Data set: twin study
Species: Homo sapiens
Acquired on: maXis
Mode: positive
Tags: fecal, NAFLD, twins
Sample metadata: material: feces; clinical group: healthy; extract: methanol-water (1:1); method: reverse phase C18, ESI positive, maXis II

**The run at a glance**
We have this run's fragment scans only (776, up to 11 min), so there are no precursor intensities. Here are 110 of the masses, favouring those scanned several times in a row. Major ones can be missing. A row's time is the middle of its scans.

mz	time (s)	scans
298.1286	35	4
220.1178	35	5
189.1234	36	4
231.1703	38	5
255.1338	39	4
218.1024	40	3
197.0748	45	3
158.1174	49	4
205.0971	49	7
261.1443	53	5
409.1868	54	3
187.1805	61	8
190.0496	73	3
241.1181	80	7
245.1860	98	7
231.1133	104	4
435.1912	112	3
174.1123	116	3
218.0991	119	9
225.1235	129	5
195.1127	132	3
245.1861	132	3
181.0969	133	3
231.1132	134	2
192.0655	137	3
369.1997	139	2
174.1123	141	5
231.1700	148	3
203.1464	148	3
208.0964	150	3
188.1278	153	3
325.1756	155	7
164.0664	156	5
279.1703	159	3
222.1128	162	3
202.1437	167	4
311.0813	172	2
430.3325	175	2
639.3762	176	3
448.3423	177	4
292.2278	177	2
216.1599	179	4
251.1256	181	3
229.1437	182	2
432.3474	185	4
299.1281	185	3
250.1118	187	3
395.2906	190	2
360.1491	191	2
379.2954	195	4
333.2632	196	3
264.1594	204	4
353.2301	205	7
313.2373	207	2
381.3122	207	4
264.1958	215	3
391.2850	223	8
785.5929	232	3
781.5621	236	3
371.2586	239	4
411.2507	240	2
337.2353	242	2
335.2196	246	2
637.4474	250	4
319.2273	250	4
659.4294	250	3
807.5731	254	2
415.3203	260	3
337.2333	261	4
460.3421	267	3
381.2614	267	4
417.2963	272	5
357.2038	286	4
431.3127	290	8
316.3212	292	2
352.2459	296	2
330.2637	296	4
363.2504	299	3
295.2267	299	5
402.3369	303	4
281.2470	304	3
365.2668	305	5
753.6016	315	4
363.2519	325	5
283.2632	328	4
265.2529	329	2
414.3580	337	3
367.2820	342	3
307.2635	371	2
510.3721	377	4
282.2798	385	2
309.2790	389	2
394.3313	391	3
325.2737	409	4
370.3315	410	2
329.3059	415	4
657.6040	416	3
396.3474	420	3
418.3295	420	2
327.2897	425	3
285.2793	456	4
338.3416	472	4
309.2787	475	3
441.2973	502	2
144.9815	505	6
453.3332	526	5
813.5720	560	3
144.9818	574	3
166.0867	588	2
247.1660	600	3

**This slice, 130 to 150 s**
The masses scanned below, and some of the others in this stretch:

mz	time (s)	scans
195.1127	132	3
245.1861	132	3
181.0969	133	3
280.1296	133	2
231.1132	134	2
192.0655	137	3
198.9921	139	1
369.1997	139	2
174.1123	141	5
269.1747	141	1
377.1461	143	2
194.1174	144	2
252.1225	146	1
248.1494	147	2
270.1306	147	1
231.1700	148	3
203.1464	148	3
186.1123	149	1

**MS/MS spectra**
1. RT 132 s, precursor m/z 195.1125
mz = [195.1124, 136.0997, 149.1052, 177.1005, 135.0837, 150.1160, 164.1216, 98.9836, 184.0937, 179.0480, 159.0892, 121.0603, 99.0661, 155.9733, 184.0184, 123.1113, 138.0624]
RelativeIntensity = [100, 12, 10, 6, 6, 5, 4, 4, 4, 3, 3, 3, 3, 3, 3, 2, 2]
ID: Ion C10H15N2O2+, likely [M+H]+ of C10H14N2O2; structure open.

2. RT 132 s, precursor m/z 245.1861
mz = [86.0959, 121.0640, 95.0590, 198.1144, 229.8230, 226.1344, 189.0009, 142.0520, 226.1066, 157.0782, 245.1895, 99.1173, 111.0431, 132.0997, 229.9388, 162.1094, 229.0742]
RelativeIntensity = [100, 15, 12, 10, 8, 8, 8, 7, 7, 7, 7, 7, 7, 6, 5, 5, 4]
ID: Ion C12H25N2O3+, likely [M+H]+ of C12H24N2O3; structure open. Confidence 0.86.
Annotated peaks:
  121.0640 C8H9O+
  111.0431 C6H7O2+
  99.1173 C7H15+
  95.0590 C5H7N2+
  86.0959 C5H12N+
Possible structures for C12H24N2O3 [M+H]+ (probability):
  Leucylleucine, CC(C)CC(N)C(=O)NC(CC(C)C)C(=O)O: 0.23
  H-Leu-Ile-OH, CCC(C)C(NC(=O)C(N)CC(C)C)C(=O)O: 0.07
  H-Ile-Leu-OH, CCC(C)C(N)C(=O)NC(CC(C)C)C(=O)O: 0.03
  not listed: 0.67

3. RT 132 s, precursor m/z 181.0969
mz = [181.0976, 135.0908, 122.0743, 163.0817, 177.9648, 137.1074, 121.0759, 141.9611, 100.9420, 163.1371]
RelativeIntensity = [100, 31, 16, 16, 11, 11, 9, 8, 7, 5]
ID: The ion is C9H13N2O2+.

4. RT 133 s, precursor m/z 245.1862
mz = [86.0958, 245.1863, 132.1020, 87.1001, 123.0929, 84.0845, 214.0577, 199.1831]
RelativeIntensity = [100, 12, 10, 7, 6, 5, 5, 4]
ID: Ion C12H25N2O3+, likely [M+H]+ of C12H24N2O3; structure open. This scan alone may not settle the call. Confidence 0.84.
Annotated peaks:
  245.1863 precursor
  132.1020 C6H14NO2+
  86.0958 C5H12N+
Possible structures for C12H24N2O3 [M+H]+ (probability):
  Leucylleucine, CC(C)CC(N)C(=O)NC(CC(C)C)C(=O)O: 0.24
  H-Leu-Ile-OH, CCC(C)C(NC(=O)C(N)CC(C)C)C(=O)O: 0.15
  2-[[(2S)-2-amino-4-methylpentanoyl]amino]hexanoic acid, CCCCC(NC(=O)C(N)CC(C)C)C(=O)O: 0.07
  H-Ile-Leu-OH, CCC(C)C(N)C(=O)NC(CC(C)C)C(=O)O: 0.05
  not listed: 0.49

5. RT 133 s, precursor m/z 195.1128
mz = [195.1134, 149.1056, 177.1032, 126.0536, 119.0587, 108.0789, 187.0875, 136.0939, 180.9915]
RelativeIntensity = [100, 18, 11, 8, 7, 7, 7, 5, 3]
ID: The ion is C10H15N2O2+. This scan alone may not settle the call.

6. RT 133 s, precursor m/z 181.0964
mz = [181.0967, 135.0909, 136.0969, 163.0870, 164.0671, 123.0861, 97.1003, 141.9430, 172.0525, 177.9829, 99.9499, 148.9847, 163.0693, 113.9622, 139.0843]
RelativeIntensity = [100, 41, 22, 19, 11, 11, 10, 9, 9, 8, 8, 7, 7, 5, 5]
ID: The ion is C9H13N2O2+.

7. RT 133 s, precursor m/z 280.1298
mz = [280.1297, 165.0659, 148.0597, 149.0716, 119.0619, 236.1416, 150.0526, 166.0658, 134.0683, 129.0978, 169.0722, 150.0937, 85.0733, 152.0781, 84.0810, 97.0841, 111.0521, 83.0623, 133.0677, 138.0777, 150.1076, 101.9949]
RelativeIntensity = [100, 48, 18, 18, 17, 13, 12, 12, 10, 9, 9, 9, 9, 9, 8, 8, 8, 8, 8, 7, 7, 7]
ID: Low-mass fragments fit 84.0810 C5H10N+. Commonly read as 84.0810 (lysine or pipecolate immonium), though other structures fit. Ranked ion formulas (unconfirmed): C11H23NO5P+, score 0.10.

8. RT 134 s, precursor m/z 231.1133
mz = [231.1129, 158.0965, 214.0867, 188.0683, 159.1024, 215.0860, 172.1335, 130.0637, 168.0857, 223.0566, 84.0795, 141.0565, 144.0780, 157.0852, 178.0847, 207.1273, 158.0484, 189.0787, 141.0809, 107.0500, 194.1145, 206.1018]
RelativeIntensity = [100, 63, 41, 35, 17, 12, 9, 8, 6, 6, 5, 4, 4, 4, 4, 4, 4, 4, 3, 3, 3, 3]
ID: Ion C13H15N2O2+, likely [M+H]+ of C13H14N2O2; structure open. Confidence 0.76.
Annotated peaks:
  231.1129 precursor
  214.0867 C13H12NO2+ loss of NH3
  178.0847 C10H12NO2+ loss of C3H3N
  158.0965 C11H12N+ loss of C2H3NO2
  130.0637 C9H8N+
  107.0500 C7H7O+
  84.0795 C5H10N+
Possible structures for C13H14N2O2 [M+H]+ (probability):
  Tetrahydroharman-3-carboxylic acid, CC1NC(C(=O)O)Cc2c1[nH]c1ccccc21: 0.15
  CC1Cc2c([nH]c3ccccc23)C(C(=O)O)N1: 0.04
  not listed: 0.81

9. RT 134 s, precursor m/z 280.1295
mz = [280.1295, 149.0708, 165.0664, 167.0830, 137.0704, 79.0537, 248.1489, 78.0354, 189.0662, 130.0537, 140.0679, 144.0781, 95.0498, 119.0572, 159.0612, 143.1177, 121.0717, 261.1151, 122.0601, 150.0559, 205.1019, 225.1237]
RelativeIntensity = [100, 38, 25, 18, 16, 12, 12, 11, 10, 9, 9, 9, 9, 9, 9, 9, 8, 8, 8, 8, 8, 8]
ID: Neutral losses: C3H9NO2 to 189.0662. Low-mass fragments fit 95.0498 C6H7O+, 79.0537 C6H7+.

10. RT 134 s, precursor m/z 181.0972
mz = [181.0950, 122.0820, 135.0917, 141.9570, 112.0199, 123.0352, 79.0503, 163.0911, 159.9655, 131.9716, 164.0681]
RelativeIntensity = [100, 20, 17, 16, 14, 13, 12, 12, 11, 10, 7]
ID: Best ion formula, uncertain: C9H13N2O2+.

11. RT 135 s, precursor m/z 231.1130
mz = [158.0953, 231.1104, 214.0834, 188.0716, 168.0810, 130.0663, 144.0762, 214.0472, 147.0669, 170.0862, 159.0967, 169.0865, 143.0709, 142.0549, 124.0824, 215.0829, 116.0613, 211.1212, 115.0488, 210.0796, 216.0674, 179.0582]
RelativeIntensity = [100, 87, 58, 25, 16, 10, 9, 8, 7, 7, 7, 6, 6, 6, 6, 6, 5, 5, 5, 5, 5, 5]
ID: [M+H]+ of C13H14N2O2; best candidate, uncertain: Tetrahydroharman-3-carboxylic acid, CC1NC(C(=O)O)Cc2c1[nH]c1ccccc21. This scan alone may not settle the call. Confidence 0.70.
Annotated peaks:
  231.1104 precursor
  168.0810 C12H10N+ loss of CH5NO2
  158.0953 C11H12N+ loss of C2H3NO2
  115.0488 C4H7N2O2+
Possible structures for C13H14N2O2 [M+H]+ (probability):
  Tetrahydroharman-3-carboxylic acid, CC1NC(C(=O)O)Cc2c1[nH]c1ccccc21: 0.70
  not listed: 0.30

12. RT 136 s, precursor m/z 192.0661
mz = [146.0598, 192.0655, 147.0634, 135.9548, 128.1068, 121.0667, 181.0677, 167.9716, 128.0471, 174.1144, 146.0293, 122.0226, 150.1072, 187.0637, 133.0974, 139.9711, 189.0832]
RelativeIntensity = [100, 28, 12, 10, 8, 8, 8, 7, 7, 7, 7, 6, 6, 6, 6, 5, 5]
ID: [M+H]+ of C10H9NO3; best candidate, uncertain: 5-hydroxyindole-3-acetic acid, O=C(O)Cc1c[nH]c2ccc(O)cc12. This scan alone may not settle the call. Confidence 0.52.
Annotated peaks:
  192.0655 precursor
  146.0598 C9H8NO+ loss of CH2O2
  122.0226 C6H4NO2+ loss of C4H6O
Possible structures for C10H9NO3 [M+H]+ (probability):
  5-hydroxyindole-3-acetic acid, O=C(O)Cc1c[nH]c2ccc(O)cc12: 0.52
  (2-oxo-2,3-dihydro-1H-indol-3-yl)acetic acid, O=C(O)CC1C(O)=Nc2ccccc21: 0.06
  not listed: 0.42

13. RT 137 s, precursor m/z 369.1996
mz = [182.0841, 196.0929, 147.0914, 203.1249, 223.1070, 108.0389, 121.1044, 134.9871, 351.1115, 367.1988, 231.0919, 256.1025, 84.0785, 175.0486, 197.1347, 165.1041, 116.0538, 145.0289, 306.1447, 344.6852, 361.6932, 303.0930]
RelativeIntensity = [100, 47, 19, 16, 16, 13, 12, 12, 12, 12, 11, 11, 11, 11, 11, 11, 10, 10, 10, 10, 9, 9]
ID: Best ion formula, uncertain: C16H30N2NaO6+. This ion alone may not settle the call. Confidence 0.72.
Annotated peaks:
  196.0929 C8H15NNaO3+
  182.0841 C12H10N2+•
  175.0486 C9H7N2O2+
  147.0914 C9H11N2+
  145.0289 C9H5O2+

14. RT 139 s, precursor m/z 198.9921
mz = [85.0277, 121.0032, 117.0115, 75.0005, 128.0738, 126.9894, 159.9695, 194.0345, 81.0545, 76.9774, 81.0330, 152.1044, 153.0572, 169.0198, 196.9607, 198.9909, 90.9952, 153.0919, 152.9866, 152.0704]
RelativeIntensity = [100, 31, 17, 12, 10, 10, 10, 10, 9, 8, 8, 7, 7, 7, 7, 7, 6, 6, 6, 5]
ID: Best ion formula, uncertain: C6H9Cl2O3+. This scan alone may not settle the call. Confidence 0.73.
Annotated peaks:
  198.9909 precursor
  152.9866 C5H7Cl2O+ loss of CH2O2
  90.9952 C3H4ClO+
  85.0277 C4H5O2+
  81.0330 C5H5O+
  76.9774 C2H2ClO+
  75.0005 C3H4Cl+
Possible structures (probability):
  3-hydroxy-3-methylpentanedioyl dichloride, CC(O)(CC(=O)Cl)CC(=O)Cl as [M+H]+: 0.06
  5-chloro-6-(chloromethyl)oxane-2,3,4-triol, OC1OC(CCl)C(Cl)C(O)C1O as [M+H-H2O]+: 0.04
  2,5-dichloro-7-oxabicyclo[4.1.0]heptane-3,4-diol, OC1C(O)C(Cl)C2OC2C1Cl as [M+H]+: 0.04
  not listed: 0.86

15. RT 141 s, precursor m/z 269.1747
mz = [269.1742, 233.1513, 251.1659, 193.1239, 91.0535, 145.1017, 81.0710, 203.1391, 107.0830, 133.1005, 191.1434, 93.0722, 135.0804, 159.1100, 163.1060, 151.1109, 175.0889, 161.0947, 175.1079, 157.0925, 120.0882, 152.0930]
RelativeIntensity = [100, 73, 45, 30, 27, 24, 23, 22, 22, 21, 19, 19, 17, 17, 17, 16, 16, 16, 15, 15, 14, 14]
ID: Low-mass fragments fit 133.1005 C10H13+, 91.0535 C7H7+. Commonly read as 91.0535 (benzyl or tropylium), though other structures fit.

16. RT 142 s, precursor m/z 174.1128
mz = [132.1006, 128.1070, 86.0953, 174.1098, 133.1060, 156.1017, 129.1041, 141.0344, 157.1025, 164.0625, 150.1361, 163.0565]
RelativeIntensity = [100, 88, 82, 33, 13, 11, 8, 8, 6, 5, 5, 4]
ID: Ion C8H16NO3+, likely [M+H]+ of C8H15NO3; structure open. This scan alone may not settle the call. Confidence 0.83.
Annotated peaks:
  174.1098 precursor
  156.1017 C8H14NO2+ loss of H2O
  132.1006 C6H14NO2+ loss of C2H2O
  128.1070 C7H14NO+ loss of CH2O2
  86.0953 C5H12N+ loss of C3H4O3
Possible structures for C8H15NO3 [M+H]+ (probability):
  N-acetyl-l-leucine, CC(=O)NC(CC(C)C)C(=O)O: 0.17
  N-Acetyl-allo-isoleucine, CCC(C)C(NC(C)=O)C(=O)O: 0.04
  not listed: 0.79

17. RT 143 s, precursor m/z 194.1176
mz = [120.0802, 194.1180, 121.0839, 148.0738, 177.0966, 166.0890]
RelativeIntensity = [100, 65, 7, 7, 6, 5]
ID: Ion C11H16NO2+, likely [M+H]+ of C11H15NO2; structure open. This scan alone may not settle the call. Confidence 0.91.
Annotated peaks:
  194.1180 precursor
  120.0802 C8H10N+ loss of C3H6O2
Possible structures for C11H15NO2 [M+H]+ (probability):
  Ethyl L-phenylalanate, CCOC(=O)C(N)Cc1ccccc1: 0.35
  not listed: 0.65

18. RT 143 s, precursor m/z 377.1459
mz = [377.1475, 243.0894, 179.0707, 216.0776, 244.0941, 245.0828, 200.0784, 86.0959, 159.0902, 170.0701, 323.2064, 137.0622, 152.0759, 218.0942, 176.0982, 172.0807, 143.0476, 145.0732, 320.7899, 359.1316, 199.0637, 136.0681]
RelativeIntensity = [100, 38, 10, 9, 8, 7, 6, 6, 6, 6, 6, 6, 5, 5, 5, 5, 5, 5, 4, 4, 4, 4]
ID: [M+H]+ of C17H20N4O6; best candidate, uncertain: Riboflavin, Cc1cc2nc3c(=O)[nH]c(=O)nc-3n(CC(O)C(O)C(O)CO)c2cc1C. Confidence 0.58.
Annotated peaks:
  377.1475 precursor
  359.1316 C17H19N4O5+ loss of H2O
  245.0828 C15H9N4+
  243.0894 C14H13NO3+•
  218.0942 C16H12N+
  200.0784 C8H12N2O4+•
  179.0707 C10H11O3+
  170.0701 C10H8N3+
  159.0902 C10H11N2+
  86.0959 C5H12N+
Possible structures for C17H20N4O6 [M+H]+ (probability):
  Riboflavin, Cc1cc2nc3c(=O)[nH]c(=O)nc-3n(CC(O)C(O)C(O)CO)c2cc1C: 0.58
  Cc1ccc2c(nc3c(=O)[nH]c(=O)nc-3n2CC(O)C(O)C(O)CO)c1C: 0.07
  not listed: 0.35

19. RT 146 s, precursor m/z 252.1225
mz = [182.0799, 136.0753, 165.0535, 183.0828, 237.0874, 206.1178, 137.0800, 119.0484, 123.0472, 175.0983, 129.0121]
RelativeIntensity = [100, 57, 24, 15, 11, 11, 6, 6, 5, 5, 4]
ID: [M+H]+ of C13H17NO4; best candidate, uncertain: Tyr-C4:0, CCCC(=O)NC(Cc1ccc(O)cc1)C(=O)O. Confidence 0.55.
Annotated peaks:
  206.1178 C12H16NO2+ loss of CH2O2
  182.0799 C9H12NO3+ loss of C4H6O
  165.0535 C9H9O3+ loss of C4H9NO
  136.0753 C8H10NO+
  119.0484 C8H7O+
Possible structures for C13H17NO4 [M+H]+ (probability):
  Tyr-C4:0, CCCC(=O)NC(Cc1ccc(O)cc1)C(=O)O: 0.55
  CC(C)C(=O)NC(Cc1ccc(O)cc1)C(=O)O: 0.06
  not listed: 0.39

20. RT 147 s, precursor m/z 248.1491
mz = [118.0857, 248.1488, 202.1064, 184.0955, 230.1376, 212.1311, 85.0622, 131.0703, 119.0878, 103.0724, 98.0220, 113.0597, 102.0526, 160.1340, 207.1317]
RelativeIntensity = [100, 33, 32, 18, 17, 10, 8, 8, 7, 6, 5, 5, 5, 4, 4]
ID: Ion C11H22NO5+, likely [M+H]+ of C11H21NO5; structure open. This scan alone may not settle the call. Confidence 0.73.
Annotated peaks:
  248.1488 precursor
  230.1376 C11H20NO4+ loss of H2O
  202.1064 C9H16NO4+ loss of C2H6O
  184.0955 C9H14NO3+
  131.0703 C6H11O3+
  118.0857 C5H12NO2+
  113.0597 C6H9O2+

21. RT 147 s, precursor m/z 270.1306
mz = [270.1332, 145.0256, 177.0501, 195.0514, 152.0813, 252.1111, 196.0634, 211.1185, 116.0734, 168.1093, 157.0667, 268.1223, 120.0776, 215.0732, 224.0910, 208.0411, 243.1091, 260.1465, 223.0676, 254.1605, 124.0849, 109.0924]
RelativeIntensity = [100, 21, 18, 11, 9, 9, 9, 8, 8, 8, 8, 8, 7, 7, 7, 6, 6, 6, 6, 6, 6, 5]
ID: Elutes with scan 20, and together they fit one molecule, C11H21NO5, as [M+H]+ there and [M+Na]+ here. Going by this scan only: Unassigned.

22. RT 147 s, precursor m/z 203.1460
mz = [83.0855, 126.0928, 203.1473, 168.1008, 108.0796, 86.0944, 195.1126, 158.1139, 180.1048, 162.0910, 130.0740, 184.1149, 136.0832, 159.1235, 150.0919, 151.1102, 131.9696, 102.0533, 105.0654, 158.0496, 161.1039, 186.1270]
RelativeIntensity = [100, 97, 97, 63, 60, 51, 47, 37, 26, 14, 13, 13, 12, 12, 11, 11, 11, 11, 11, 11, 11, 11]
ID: Low-mass fragments fit 83.0855 C6H11+.

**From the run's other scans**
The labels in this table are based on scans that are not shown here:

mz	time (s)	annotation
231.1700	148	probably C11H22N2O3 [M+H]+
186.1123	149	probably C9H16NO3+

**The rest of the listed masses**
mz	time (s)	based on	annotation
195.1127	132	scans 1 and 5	probably C10H14N2O2 [M+H]+
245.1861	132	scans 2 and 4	probably C12H24N2O3 [M+H]+
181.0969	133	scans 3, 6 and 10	probably C9H13N2O2+
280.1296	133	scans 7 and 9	unlabelled
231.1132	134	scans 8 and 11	tentatively Tetrahydroharman-3-carboxylic acid, C13H14N2O2 [M+H]+
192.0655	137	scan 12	tentatively 5-hydroxyindole-3-acetic acid, C10H9NO3 [M+H]+
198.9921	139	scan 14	tentatively C6H9Cl2O3+
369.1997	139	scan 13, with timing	probably [2M+Na]+ of the molecule that gives 174.1123 (C8H15NO3)
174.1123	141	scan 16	probably C8H15NO3 [M+H]+
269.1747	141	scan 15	unlabelled
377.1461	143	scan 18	tentatively Riboflavin, C17H20N4O6 [M+H]+
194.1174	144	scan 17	probably C11H15NO2 [M+H]+
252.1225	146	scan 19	tentatively Tyr-C4:0, C13H17NO4 [M+H]+
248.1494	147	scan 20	probably C11H21NO5 [M+H]+
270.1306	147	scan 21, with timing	probably [M+Na]+ of the molecule that gives 248.1494 (C11H21NO5)
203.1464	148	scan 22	unlabelled

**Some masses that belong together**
- At 141 s, 2 masses probably come from one molecule, C8H15NO3: 174.1123 [M+H]+ and 369.1997 [2M+Na]+.
- At 147 s, 2 masses probably come from one molecule, C11H21NO5: 248.1494 [M+H]+ and 270.1306 [M+Na]+.